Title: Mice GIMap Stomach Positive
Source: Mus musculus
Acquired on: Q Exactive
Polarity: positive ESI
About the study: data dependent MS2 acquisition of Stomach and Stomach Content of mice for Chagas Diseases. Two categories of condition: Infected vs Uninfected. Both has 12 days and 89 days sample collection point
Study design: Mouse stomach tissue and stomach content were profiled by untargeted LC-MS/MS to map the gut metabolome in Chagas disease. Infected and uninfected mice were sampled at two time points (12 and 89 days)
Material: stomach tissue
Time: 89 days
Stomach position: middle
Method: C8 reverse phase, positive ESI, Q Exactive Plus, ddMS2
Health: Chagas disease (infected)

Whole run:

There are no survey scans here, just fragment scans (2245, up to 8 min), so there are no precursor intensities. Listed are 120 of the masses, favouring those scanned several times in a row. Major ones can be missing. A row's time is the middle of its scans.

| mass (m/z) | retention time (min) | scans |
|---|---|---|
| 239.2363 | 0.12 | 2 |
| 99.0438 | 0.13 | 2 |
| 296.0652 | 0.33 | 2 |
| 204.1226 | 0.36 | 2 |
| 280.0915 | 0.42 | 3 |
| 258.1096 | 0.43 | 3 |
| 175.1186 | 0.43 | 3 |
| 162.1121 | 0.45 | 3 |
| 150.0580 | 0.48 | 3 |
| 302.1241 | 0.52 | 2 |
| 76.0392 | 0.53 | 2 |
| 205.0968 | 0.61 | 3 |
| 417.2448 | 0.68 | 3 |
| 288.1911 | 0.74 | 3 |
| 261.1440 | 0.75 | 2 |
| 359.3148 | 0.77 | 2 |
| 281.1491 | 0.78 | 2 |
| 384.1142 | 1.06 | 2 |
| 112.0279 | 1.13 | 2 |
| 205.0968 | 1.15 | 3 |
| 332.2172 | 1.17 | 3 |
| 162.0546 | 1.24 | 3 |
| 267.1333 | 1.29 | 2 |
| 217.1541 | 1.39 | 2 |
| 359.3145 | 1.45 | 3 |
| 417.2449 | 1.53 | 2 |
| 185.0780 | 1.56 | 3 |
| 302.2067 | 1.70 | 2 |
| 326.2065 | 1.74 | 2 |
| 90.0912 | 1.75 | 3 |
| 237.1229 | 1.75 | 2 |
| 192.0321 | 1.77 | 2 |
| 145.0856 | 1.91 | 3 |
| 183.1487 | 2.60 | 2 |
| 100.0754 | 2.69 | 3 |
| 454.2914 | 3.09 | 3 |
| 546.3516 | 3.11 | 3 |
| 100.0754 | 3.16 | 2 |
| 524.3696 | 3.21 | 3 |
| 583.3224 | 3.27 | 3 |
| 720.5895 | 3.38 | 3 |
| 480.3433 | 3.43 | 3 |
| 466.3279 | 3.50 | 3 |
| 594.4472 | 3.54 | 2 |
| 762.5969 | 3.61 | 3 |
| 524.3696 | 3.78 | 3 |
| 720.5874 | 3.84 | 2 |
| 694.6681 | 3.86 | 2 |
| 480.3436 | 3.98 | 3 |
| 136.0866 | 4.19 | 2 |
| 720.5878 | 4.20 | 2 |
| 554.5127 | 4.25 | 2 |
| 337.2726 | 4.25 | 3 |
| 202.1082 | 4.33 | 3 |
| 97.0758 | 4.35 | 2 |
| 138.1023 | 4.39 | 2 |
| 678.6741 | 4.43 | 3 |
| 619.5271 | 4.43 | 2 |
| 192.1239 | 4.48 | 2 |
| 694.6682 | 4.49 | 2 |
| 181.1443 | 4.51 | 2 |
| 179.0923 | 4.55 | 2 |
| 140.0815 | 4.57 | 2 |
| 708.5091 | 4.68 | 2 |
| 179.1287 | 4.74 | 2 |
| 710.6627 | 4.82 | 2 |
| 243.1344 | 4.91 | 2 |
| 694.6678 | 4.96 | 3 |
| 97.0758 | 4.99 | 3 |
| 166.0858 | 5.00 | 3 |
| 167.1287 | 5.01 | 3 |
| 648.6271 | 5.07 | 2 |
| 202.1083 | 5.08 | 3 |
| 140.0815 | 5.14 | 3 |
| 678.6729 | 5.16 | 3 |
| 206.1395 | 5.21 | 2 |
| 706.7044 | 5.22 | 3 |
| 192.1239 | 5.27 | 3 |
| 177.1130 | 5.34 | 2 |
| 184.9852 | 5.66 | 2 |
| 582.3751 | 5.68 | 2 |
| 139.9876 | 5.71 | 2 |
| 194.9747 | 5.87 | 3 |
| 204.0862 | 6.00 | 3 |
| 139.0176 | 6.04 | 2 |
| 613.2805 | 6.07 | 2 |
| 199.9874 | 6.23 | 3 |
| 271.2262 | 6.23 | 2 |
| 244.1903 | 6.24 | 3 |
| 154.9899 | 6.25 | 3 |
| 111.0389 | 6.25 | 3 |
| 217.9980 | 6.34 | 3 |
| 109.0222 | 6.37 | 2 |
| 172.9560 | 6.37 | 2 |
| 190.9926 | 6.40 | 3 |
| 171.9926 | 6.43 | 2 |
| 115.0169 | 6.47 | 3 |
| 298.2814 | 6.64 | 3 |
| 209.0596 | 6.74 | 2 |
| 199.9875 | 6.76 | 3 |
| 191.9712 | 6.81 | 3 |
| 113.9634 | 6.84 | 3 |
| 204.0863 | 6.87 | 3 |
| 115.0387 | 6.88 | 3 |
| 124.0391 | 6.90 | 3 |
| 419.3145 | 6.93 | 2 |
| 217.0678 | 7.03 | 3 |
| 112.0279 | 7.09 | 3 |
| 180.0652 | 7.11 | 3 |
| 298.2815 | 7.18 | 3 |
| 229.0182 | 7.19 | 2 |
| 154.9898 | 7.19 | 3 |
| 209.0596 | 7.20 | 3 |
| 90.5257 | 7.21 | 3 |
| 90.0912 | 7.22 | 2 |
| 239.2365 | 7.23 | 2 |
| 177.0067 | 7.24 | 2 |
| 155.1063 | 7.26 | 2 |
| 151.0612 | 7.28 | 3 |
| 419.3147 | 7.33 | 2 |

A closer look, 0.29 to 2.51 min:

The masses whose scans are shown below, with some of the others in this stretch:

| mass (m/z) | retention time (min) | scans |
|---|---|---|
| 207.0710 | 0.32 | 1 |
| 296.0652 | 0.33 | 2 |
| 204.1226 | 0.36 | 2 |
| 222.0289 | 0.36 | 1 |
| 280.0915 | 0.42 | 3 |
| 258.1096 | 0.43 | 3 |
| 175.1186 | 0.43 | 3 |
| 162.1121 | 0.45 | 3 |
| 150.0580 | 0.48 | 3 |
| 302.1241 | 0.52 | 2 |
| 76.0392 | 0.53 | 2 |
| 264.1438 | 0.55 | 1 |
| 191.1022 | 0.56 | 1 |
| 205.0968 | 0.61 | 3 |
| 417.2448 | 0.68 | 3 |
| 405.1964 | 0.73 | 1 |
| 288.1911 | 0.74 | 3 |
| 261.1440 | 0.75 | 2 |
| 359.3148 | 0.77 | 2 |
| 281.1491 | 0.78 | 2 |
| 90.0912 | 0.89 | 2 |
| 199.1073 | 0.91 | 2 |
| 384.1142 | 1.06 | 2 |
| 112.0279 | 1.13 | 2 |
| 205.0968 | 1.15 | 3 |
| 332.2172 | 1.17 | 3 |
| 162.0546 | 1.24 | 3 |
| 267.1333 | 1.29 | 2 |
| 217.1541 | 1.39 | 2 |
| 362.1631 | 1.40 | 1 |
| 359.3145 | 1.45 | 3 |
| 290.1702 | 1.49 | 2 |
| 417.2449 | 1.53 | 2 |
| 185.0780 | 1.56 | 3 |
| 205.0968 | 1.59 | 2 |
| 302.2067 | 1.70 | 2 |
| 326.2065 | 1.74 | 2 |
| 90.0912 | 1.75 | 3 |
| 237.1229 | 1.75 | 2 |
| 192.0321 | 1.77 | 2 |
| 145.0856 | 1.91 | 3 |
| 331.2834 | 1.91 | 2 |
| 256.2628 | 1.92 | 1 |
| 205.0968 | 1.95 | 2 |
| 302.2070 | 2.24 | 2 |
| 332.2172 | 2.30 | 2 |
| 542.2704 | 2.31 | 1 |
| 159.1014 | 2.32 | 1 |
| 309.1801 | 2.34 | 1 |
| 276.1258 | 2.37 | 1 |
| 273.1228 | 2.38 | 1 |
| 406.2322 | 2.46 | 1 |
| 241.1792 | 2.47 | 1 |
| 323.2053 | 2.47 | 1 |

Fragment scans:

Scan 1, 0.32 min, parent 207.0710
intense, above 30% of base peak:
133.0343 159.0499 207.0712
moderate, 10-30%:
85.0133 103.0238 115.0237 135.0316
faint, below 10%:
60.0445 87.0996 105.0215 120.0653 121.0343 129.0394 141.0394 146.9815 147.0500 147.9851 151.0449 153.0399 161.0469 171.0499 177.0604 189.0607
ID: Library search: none. Formula: undetermined.

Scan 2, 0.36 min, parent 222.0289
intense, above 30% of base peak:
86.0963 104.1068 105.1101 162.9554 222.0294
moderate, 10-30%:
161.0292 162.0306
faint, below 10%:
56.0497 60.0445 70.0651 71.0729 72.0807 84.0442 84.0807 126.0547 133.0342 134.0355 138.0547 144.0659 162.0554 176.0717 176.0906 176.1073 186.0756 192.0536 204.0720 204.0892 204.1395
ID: [M+K]+ of C5H14NO4P, probably Phosphocholine, C[N+](C)(C)CCOP(=O)([O-])O. This scan alone may not settle the call.
Assigned peaks: m/z 56.0497 C3H6N+; m/z 60.0445 C2H6NO+; m/z 70.0651 C4H8N+; m/z 72.0807 C4H10N+; m/z 84.0442 C4H6NO+; m/z 84.0807 C5H10N+; m/z 86.0963 C5H12N+; m/z 104.1068 C5H14NO+ choline; m/z 162.9554 C2H5KO4P+; m/z 222.0294 precursor
Chance of each structure for C5H14NO4P [M+K]+: Phosphocholine, C[N+](C)(C)CCOP(=O)([O-])O 0.75; something else 0.25

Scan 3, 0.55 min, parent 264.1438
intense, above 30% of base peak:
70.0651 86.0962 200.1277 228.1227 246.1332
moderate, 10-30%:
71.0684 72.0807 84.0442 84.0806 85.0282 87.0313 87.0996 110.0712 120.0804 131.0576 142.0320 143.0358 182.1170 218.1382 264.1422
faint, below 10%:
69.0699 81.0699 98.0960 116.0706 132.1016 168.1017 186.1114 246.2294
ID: Ion C11H22NO6+, likely [M+H]+ of C11H21NO6; structure open.
Assigned peaks: m/z 69.0699 C5H9+; m/z 70.0651 C4H8N+; m/z 72.0807 C4H10N+; m/z 81.0699 C6H9+; m/z 84.0442 C4H6NO+; m/z 84.0806 C5H10N+; m/z 85.0282 C4H5O2+; m/z 86.0962 C5H12N+; m/z 98.0960 C6H12N+; m/z 116.0706 C5H10NO2+; m/z 120.0804 C8H10N+; m/z 132.1016 C6H14NO2+; m/z 168.1017 C9H14NO2+; m/z 182.1170 C10H16NO2+; m/z 186.1114 C9H16NO3+; m/z 200.1277 C10H18NO3+; m/z 218.1382 C10H20NO4+; m/z 228.1227 C11H18NO4+; m/z 246.1332 C11H20NO5+; m/z 264.1422 precursor
Chance of each structure for C11H21NO6 [M+H]+: CC(C)CC(NCC(=O)C(O)C(O)CO)C(=O)O 0.42; CC(C)CC(NCC1(O)OCC(O)C1O)C(=O)O (in silico) 0.06; CCC(C)C(NCC(=O)C(O)C(O)CO)C(=O)O 0.04; something else 0.48

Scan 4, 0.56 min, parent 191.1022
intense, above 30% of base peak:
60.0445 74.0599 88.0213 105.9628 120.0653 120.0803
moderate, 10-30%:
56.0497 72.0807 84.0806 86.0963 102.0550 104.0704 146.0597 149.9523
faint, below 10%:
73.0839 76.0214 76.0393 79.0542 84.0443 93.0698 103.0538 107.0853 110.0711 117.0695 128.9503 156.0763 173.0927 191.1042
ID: Ion C7H15N2O4+, likely [M+H]+ of C7H14N2O4; structure open. Likely class: Carboxylic acids and derivatives.
Assigned peaks: m/z 56.0497 C3H6N+; m/z 60.0445 C2H6NO+; m/z 72.0807 C4H10N+; m/z 74.0599 C3H8NO+; m/z 76.0393 C2H6NO2+; m/z 79.0542 C6H7+; m/z 84.0443 C4H6NO+; m/z 84.0806 C5H10N+; m/z 86.0963 C5H12N+; m/z 102.0550 C4H8NO2+; m/z 104.0704 C4H10NO2+; m/z 120.0653 C4H10NO3+; m/z 191.1042 precursor
Chance of each structure for C7H14N2O4 [M+H]+: alanyl-threonine, CC(N)C(=O)NC(C(=O)O)C(C)O 0.46; H-thr-ala-oh, CC(NC(=O)C(N)C(C)O)C(=O)O 0.03; something else 0.51

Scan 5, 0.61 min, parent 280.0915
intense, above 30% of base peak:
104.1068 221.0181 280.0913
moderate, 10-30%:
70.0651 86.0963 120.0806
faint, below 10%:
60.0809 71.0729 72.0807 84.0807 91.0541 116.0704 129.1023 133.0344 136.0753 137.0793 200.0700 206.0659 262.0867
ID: C8H20NO6P, [M+Na]+: Glycero-3-phosphocholine or an isomer (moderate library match). P(=O)([O-])(OCC[N+](C)(C)C)OCC(O)CO. Class: Lipids and lipid-like molecules / Glycerophospholipids.
Assigned peaks: m/z 60.0809 C3H10N+; m/z 86.0963 C5H12N+; m/z 104.1068 C5H14NO+; m/z 221.0181 C5H11NaO6P+; m/z 280.0913 precursor

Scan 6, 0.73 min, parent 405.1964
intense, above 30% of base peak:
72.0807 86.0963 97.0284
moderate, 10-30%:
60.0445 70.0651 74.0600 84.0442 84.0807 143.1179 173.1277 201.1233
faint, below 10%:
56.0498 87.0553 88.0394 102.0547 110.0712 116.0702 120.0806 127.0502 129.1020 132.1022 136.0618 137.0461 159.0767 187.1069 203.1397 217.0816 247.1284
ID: Ion C16H29N4O8+, likely [M+H]+ of C16H28N4O8; structure open. Likely class: Polypeptides.
Assigned peaks: m/z 56.0498 C3H6N+; m/z 60.0445 C2H6NO+; m/z 70.0651 C4H8N+; m/z 72.0807 C4H10N+; m/z 74.0600 C3H8NO+; m/z 84.0442 C4H6NO+; m/z 84.0807 C5H10N+; m/z 86.0963 C5H12N+; m/z 97.0284 C5H5O2+; m/z 102.0547 C4H8NO2+; m/z 110.0712 C5H8N3+; m/z 120.0806 C8H10N+; m/z 129.1020 C6H13N2O+; m/z 132.1022 C6H14NO2+; m/z 137.0461 C5H5N4O+; m/z 143.1179 C7H15N2O+; m/z 173.1277 C8H17N2O2+; m/z 201.1233 C9H17N2O3+; m/z 217.0816 C8H13N2O5+; m/z 247.1284 C10H19N2O5+

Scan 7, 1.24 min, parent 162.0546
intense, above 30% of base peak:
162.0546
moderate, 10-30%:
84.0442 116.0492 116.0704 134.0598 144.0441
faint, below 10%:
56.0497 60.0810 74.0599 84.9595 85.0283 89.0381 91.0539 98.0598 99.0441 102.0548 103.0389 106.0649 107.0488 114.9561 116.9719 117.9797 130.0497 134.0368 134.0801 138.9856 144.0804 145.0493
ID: Ion C9H8NO2+, likely [M+H]+ of C9H7NO2; structure open.

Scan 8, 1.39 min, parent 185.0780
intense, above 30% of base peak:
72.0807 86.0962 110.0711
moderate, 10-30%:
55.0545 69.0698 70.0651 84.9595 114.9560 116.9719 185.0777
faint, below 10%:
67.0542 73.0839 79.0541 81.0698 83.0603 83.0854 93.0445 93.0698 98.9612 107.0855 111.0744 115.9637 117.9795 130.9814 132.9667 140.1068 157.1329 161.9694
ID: Best ion formula, uncertain: C5H9N6O2+. May be an in-source fragment. Much of the strong signal is not assigned to this ion.

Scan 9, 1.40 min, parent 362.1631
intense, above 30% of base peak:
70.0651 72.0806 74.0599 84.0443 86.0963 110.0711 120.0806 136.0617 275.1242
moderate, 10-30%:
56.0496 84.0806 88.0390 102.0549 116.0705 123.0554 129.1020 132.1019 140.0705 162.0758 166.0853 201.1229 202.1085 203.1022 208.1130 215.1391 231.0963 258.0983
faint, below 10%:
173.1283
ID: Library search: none. Tentative formulas, best first: C17H24N5O2S+, score 0.09. Fragments with one fitting formula: 162.0758 C6H12NO4+, 140.0705 C7H10NO2+, 136.0617 C5H6N5+, 132.1019 C6H14NO2+, 129.1020 C6H13N2O+, 123.0554 C6H7N2O+, 120.0806 C8H10N+, 116.0705 C5H10NO2+, 110.0711 C5H8N3+, 102.0549 C4H8NO2+, 88.0390 C3H6NO2+, 86.0963 C5H12N+, 84.0806 C5H10N+, 84.0443 C4H6NO+, 74.0599 C3H8NO+, 72.0806 C4H10N+, 70.0651 C4H8N+, 56.0496 C3H6N+. Possible markers: 136.0617 (protonated adenine), 120.0806 (phenylalanine immonium), 110.0711 (histidine immonium).

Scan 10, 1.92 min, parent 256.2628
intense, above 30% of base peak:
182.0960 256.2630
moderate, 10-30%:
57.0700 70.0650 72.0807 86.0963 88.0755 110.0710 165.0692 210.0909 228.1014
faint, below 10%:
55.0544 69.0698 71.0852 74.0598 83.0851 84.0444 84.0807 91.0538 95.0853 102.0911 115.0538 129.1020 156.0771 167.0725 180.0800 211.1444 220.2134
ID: Composition C16H34NO+; not identified further.

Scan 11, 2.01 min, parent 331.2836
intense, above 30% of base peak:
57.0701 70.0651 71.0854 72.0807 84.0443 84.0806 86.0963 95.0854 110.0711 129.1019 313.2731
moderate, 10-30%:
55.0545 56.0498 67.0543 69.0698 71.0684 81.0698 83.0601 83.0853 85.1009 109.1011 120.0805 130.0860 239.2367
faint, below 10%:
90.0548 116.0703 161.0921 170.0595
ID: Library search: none. Tentative formulas, best first: C20H35N4+, score 0.32. Losses from the precursor: H2O to 313.2731. Fragments with one fitting formula: 130.0860 C6H12NO2+, 129.1019 C6H13N2O+, 120.0805 C8H10N+, 116.0703 C5H10NO2+, 110.0711 C5H8N3+, 109.1011 C8H13+, 95.0854 C7H11+, 90.0548 C3H8NO2+, 86.0963 C5H12N+, 85.1009 C6H13+, 84.0806 C5H10N+, 84.0443 C4H6NO+, 83.0853 C6H11+, 83.0601 C4H7N2+, 81.0698 C6H9+, 72.0807 C4H10N+, 71.0854 C5H11+, 70.0651 C4H8N+, 69.0698 C5H9+, 67.0543 C5H7+, 57.0701 C4H9+, 56.0498 C3H6N+, 55.0545 C4H7+. Possible markers: 120.0805 (phenylalanine immonium), 110.0711 (histidine immonium), 86.0963 (leucine or isoleucine immonium).

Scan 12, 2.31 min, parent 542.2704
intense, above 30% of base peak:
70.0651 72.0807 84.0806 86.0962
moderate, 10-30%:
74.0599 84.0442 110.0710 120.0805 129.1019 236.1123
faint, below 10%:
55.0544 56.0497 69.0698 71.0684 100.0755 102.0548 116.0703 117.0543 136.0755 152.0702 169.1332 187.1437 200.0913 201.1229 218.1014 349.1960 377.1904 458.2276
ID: Ion C25H40N3O10+, likely [M+H]+ of C25H39N3O10; structure open. Likely class: Carboxylic acids and derivatives.
Assigned peaks: m/z 55.0544 C4H7+; m/z 56.0497 C3H6N+; m/z 69.0698 C5H9+; m/z 70.0651 C4H8N+; m/z 72.0807 C4H10N+; m/z 74.0599 C3H8NO+; m/z 84.0442 C4H6NO+; m/z 84.0806 C5H10N+; m/z 86.0962 C5H12N+; m/z 100.0755 C5H10NO+; m/z 102.0548 C4H8NO2+; m/z 110.0710 C5H8N3+; m/z 116.0703 C5H10NO2+; m/z 117.0543 C5H9O3+; m/z 120.0805 C8H10N+; m/z 129.1019 C6H13N2O+; m/z 136.0755 C8H10NO+; m/z 152.0702 C8H10NO2+; m/z 169.1332 C9H17N2O+; m/z 187.1437 C9H19N2O2+; m/z 200.0913 C9H14NO4+; m/z 201.1229 C9H17N2O3+; m/z 218.1014 C9H16NO5+; m/z 236.1123 C9H18NO6+; m/z 349.1960 C15H29N2O7+; m/z 377.1904 C16H29N2O8+; m/z 458.2276 C24H32N3O6+
Chance of each structure for C25H39N3O10 [M+H]+: CCC(C)C(NC(=O)C(NCC(=O)C(O)C(O)C(O)CO)C(C)O)C(=O)NC(Cc1ccccc1)C(=O)O (in silico) 0.17; something else 0.83

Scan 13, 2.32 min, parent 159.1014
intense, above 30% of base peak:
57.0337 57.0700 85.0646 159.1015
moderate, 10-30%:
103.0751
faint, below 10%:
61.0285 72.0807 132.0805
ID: Composition C8H15O3+; not identified further.
Assigned peaks: m/z 57.0337 C3H5O+; m/z 57.0700 C4H9+; m/z 85.0646 C5H9O+; m/z 103.0751 C5H11O2+; m/z 159.1015 precursor
Chance of each structure: 3-oxopropyl 3-methylbutanoate, CC(C)CC(=O)OCCC=O as [M+H]+ 0.18; 3-(3-methylbutyryl)-glycerol, CC(C)CC(=O)OCC(O)CO as [M+H-H2O]+ 0.07; pentanoic acid 2,3-dihydroxy-propyl ester, CCCCC(=O)OCC(O)CO as [M+H-H2O]+ 0.05; something else 0.70

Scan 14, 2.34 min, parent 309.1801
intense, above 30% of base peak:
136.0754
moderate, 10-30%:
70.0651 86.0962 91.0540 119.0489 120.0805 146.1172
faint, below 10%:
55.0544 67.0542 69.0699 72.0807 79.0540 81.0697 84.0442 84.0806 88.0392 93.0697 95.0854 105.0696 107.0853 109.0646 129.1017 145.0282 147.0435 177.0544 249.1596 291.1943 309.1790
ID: Ion C16H25N2O4+, likely [M+H]+ of C16H24N2O4; structure open. Likely class: Carboxylic acids and derivatives.
Assigned peaks: m/z 67.0542 C5H7+; m/z 70.0651 C4H8N+; m/z 72.0807 C4H10N+; m/z 79.0540 C6H7+; m/z 81.0697 C6H9+; m/z 84.0442 C4H6NO+; m/z 84.0806 C5H10N+; m/z 86.0962 C5H12N+; m/z 91.0540 C7H7+; m/z 109.0646 C7H9O+; m/z 119.0489 C8H7O+; m/z 120.0805 C8H10N+; m/z 136.0754 C8H10NO+; m/z 146.1172 C7H16NO2+; m/z 177.0544 C10H9O3+; m/z 309.1790 precursor
Chance of each structure for C16H24N2O4 [M+H]+: COC(=O)C(CC(C)C)NC(=O)C(N)Cc1ccc(O)cc1 (in silico) 0.21; something else 0.79

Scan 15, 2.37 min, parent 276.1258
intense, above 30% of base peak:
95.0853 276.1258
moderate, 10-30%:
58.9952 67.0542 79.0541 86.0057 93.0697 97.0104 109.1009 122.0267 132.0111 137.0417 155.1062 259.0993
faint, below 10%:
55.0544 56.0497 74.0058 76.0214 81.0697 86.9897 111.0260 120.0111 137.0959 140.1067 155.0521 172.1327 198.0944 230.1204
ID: Ion C12H22NO4S+, likely [M+H]+ of C12H21NO4S; structure open. Likely class: Carboxylic acids and derivatives.
Assigned peaks: m/z 55.0544 C4H7+; m/z 56.0497 C3H6N+; m/z 58.9952 C2H3S+; m/z 67.0542 C5H7+; m/z 74.0058 C2H4NS+; m/z 76.0214 C2H6NS+; m/z 79.0541 C6H7+; m/z 81.0697 C6H9+; m/z 86.0057 C3H4NS+; m/z 86.9897 C3H3OS+; m/z 93.0697 C7H9+; m/z 95.0853 C7H11+; m/z 97.0104 C5H5S+; m/z 109.1009 C8H13+; m/z 111.0260 C6H7S+; m/z 120.0111 C3H6NO2S+; m/z 122.0267 C3H8NO2S+; m/z 132.0111 C4H6NO2S+; m/z 137.0417 C8H9S+; m/z 137.0959 C9H13O+; m/z 140.1067 C8H14NO+; m/z 155.0521 C8H11OS+; m/z 155.1062 C9H15O2+; m/z 172.1327 C9H18NO2+; m/z 198.0944 C10H16NOS+; m/z 230.1204 C11H20NO2S+; m/z 259.0993 C12H19O4S+; m/z 276.1258 precursor
Chance of each structure for C12H21NO4S [M+H]+: COC(=O)CCCCCCC1NC(C(=O)O)CS1 (in silico) 0.16; something else 0.84

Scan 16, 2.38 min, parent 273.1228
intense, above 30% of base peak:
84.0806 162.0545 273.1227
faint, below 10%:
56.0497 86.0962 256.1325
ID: Best ion formula, uncertain: C15H17N2O3+.
Assigned peaks: m/z 84.0806 C5H10N+; m/z 162.0545 C9H8NO2+; m/z 273.1227 precursor
Chance of each structure for C15H16N2O3 [M+H]+: N-(2-oxochromen-6-yl)piperidine-2-carboxamide, O=C(Nc1ccc2oc(=O)ccc2c1)C1CCCCN1 0.07; 1-oxo-2-[(3S)-2-oxoazepan-3-yl]-3H-isoindole-4-carbaldehyde, O=Cc1cccc2c1CN(C1CCCCNC1=O)C2=O 0.04; 4-methyl-2-[(3S)-2-oxoazepan-3-yl]isoindole-1,3-dione, Cc1cccc2c1C(=O)N(C1CCCCNC1=O)C2=O 0.03; something else 0.86

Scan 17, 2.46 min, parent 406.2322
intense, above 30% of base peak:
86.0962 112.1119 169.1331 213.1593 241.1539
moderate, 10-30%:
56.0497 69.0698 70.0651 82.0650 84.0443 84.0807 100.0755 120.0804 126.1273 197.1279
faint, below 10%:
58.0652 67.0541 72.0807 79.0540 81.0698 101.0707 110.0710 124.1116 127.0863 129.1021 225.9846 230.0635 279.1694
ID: Ion C21H32N3O5+, likely [M+H]+ of C21H31N3O5; structure open.
Assigned peaks: m/z 56.0497 C3H6N+; m/z 58.0652 C3H8N+; m/z 67.0541 C5H7+; m/z 69.0698 C5H9+; m/z 70.0651 C4H8N+; m/z 72.0807 C4H10N+; m/z 82.0650 C5H8N+; m/z 84.0443 C4H6NO+; m/z 84.0807 C5H10N+; m/z 86.0962 C5H12N+; m/z 100.0755 C5H10NO+; m/z 101.0707 C4H9N2O+; m/z 110.0710 C5H8N3+; m/z 112.1119 C7H14N+; m/z 120.0804 C8H10N+; m/z 124.1116 C8H14N+; m/z 126.1273 C8H16N+; m/z 127.0863 C6H11N2O+; m/z 169.1331 C9H17N2O+; m/z 197.1279 C10H17N2O2+; m/z 213.1593 C11H21N2O2+; m/z 241.1539 C12H21N2O3+; m/z 279.1694 C15H23N2O3+

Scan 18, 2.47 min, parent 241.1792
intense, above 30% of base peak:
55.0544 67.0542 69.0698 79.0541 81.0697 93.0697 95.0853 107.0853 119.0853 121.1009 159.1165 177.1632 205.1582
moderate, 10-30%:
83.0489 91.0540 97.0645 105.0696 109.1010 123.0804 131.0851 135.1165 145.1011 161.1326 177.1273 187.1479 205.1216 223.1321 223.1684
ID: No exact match. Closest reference: FA 18:2;O3 ([M+H-H2O]+ 311.2217), shifted by -70.0419 (-C4H6O). That gives C14H25O3+. The formula is firmer than the structure.
Assigned peaks: m/z 55.0544 C4H7+; m/z 67.0542 C5H7+; m/z 69.0698 C5H9+; m/z 79.0541 C6H7+; m/z 81.0697 C6H9+; m/z 83.0489 C5H7O+; m/z 91.0540 C7H7+; m/z 93.0697 C7H9+; m/z 95.0853 C7H11+; m/z 97.0645 C6H9O+; m/z 105.0696 C8H9+; m/z 107.0853 C8H11+; m/z 109.1010 C8H13+; m/z 119.0853 C9H11+; m/z 121.1009 C9H13+; m/z 123.0804 C8H11O+; m/z 131.0851 C10H11+; m/z 135.1165 C10H15+; m/z 145.1011 C11H13+; m/z 159.1165 C12H15+; m/z 161.1326 C12H17+; m/z 177.1273 C12H17O+; m/z 187.1479 C14H19+; m/z 205.1582 C14H21O+; m/z 223.1684 C14H23O2+

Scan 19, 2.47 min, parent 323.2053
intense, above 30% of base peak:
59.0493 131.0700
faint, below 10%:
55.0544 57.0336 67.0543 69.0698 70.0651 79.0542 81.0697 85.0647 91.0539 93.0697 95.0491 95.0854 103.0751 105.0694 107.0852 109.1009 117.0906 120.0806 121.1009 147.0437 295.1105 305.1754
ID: Ion C15H31O7+, likely [M+H]+ of C15H30O7; structure open. Likely class: Organooxygen compounds.
Assigned peaks: m/z 59.0493 C3H7O+; m/z 81.0697 C6H9+; m/z 93.0697 C7H9+; m/z 95.0854 C7H11+; m/z 103.0751 C5H11O2+; m/z 131.0700 C6H11O3+; m/z 147.0437 C9H7O2+

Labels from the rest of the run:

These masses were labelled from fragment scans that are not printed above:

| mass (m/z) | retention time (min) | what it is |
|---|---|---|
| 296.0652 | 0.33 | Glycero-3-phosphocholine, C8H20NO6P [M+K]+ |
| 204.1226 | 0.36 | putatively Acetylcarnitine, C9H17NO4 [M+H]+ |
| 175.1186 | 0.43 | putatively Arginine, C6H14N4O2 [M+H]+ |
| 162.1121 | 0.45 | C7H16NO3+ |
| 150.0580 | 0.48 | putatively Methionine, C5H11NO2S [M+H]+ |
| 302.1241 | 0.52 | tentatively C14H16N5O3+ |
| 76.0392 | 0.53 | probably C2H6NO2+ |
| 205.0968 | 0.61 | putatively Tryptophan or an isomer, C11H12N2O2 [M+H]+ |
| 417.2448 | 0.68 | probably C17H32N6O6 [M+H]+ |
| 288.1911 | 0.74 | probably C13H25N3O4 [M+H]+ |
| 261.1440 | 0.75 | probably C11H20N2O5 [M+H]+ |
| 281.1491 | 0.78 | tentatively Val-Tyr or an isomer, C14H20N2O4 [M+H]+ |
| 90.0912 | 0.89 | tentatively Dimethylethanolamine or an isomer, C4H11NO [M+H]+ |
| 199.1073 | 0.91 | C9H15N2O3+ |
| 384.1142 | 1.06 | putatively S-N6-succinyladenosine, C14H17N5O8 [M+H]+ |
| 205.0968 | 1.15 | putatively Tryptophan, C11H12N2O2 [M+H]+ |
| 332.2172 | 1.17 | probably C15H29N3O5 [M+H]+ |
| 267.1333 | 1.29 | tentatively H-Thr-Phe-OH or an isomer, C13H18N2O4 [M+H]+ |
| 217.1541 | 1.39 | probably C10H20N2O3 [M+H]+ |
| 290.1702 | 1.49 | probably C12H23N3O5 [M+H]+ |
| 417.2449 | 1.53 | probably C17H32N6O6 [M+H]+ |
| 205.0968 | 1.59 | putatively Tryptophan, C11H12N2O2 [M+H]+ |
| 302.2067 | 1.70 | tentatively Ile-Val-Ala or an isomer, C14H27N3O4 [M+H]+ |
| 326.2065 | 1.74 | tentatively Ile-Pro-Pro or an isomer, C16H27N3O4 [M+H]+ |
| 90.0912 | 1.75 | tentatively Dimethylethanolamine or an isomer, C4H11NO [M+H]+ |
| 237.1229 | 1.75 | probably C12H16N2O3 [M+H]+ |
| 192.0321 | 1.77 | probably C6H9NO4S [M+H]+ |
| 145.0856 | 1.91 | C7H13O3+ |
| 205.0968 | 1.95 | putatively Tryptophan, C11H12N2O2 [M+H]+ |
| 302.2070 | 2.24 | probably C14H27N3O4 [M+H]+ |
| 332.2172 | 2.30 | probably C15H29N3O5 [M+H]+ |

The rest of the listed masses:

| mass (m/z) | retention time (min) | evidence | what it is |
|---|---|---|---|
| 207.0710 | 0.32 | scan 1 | unassigned |
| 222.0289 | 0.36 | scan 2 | likely Phosphocholine, C5H14NO4P [M+K]+ |
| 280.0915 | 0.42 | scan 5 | tentatively Glycero-3-phosphocholine or an isomer, C8H20NO6P [M+Na]+ |
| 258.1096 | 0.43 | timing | probably [M+H]+ of the molecule that gives 280.0915 (tentatively Glycero-3-phosphocholine or an isomer) |
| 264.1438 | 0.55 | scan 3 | probably C11H21NO6 [M+H]+ |
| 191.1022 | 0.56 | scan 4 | probably C7H14N2O4 [M+H]+ |
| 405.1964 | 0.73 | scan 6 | probably C16H28N4O8 [M+H]+ |
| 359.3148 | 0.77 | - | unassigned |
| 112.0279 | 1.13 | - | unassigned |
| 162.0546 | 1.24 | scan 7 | probably C9H7NO2 [M+H]+ |
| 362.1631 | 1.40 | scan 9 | unassigned |
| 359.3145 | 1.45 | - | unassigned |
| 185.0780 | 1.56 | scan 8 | tentatively C5H9N6O2+ (the spectrum may be mixed) |
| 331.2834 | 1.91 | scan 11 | unassigned |
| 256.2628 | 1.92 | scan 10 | probably C16H34NO+ |
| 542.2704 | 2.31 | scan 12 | probably C25H39N3O10 [M+H]+ |
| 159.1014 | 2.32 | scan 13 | C8H15O3+ |
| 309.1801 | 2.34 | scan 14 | probably C16H24N2O4 [M+H]+ |
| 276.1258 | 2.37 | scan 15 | probably C12H21NO4S [M+H]+ |
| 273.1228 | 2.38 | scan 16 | tentatively C15H17N2O3+ |
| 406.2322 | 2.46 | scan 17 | probably C21H31N3O5 [M+H]+ |
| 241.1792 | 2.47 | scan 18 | C14H25O3+ |
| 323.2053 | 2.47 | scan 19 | probably C15H30O7 [M+H]+ |

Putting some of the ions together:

- At 0.42 min, 2 masses probably come from one molecule, tentatively Glycero-3-phosphocholine or an isomer (C8H20NO6P): 280.0915 [M+Na]+ and 258.1096 [M+H]+.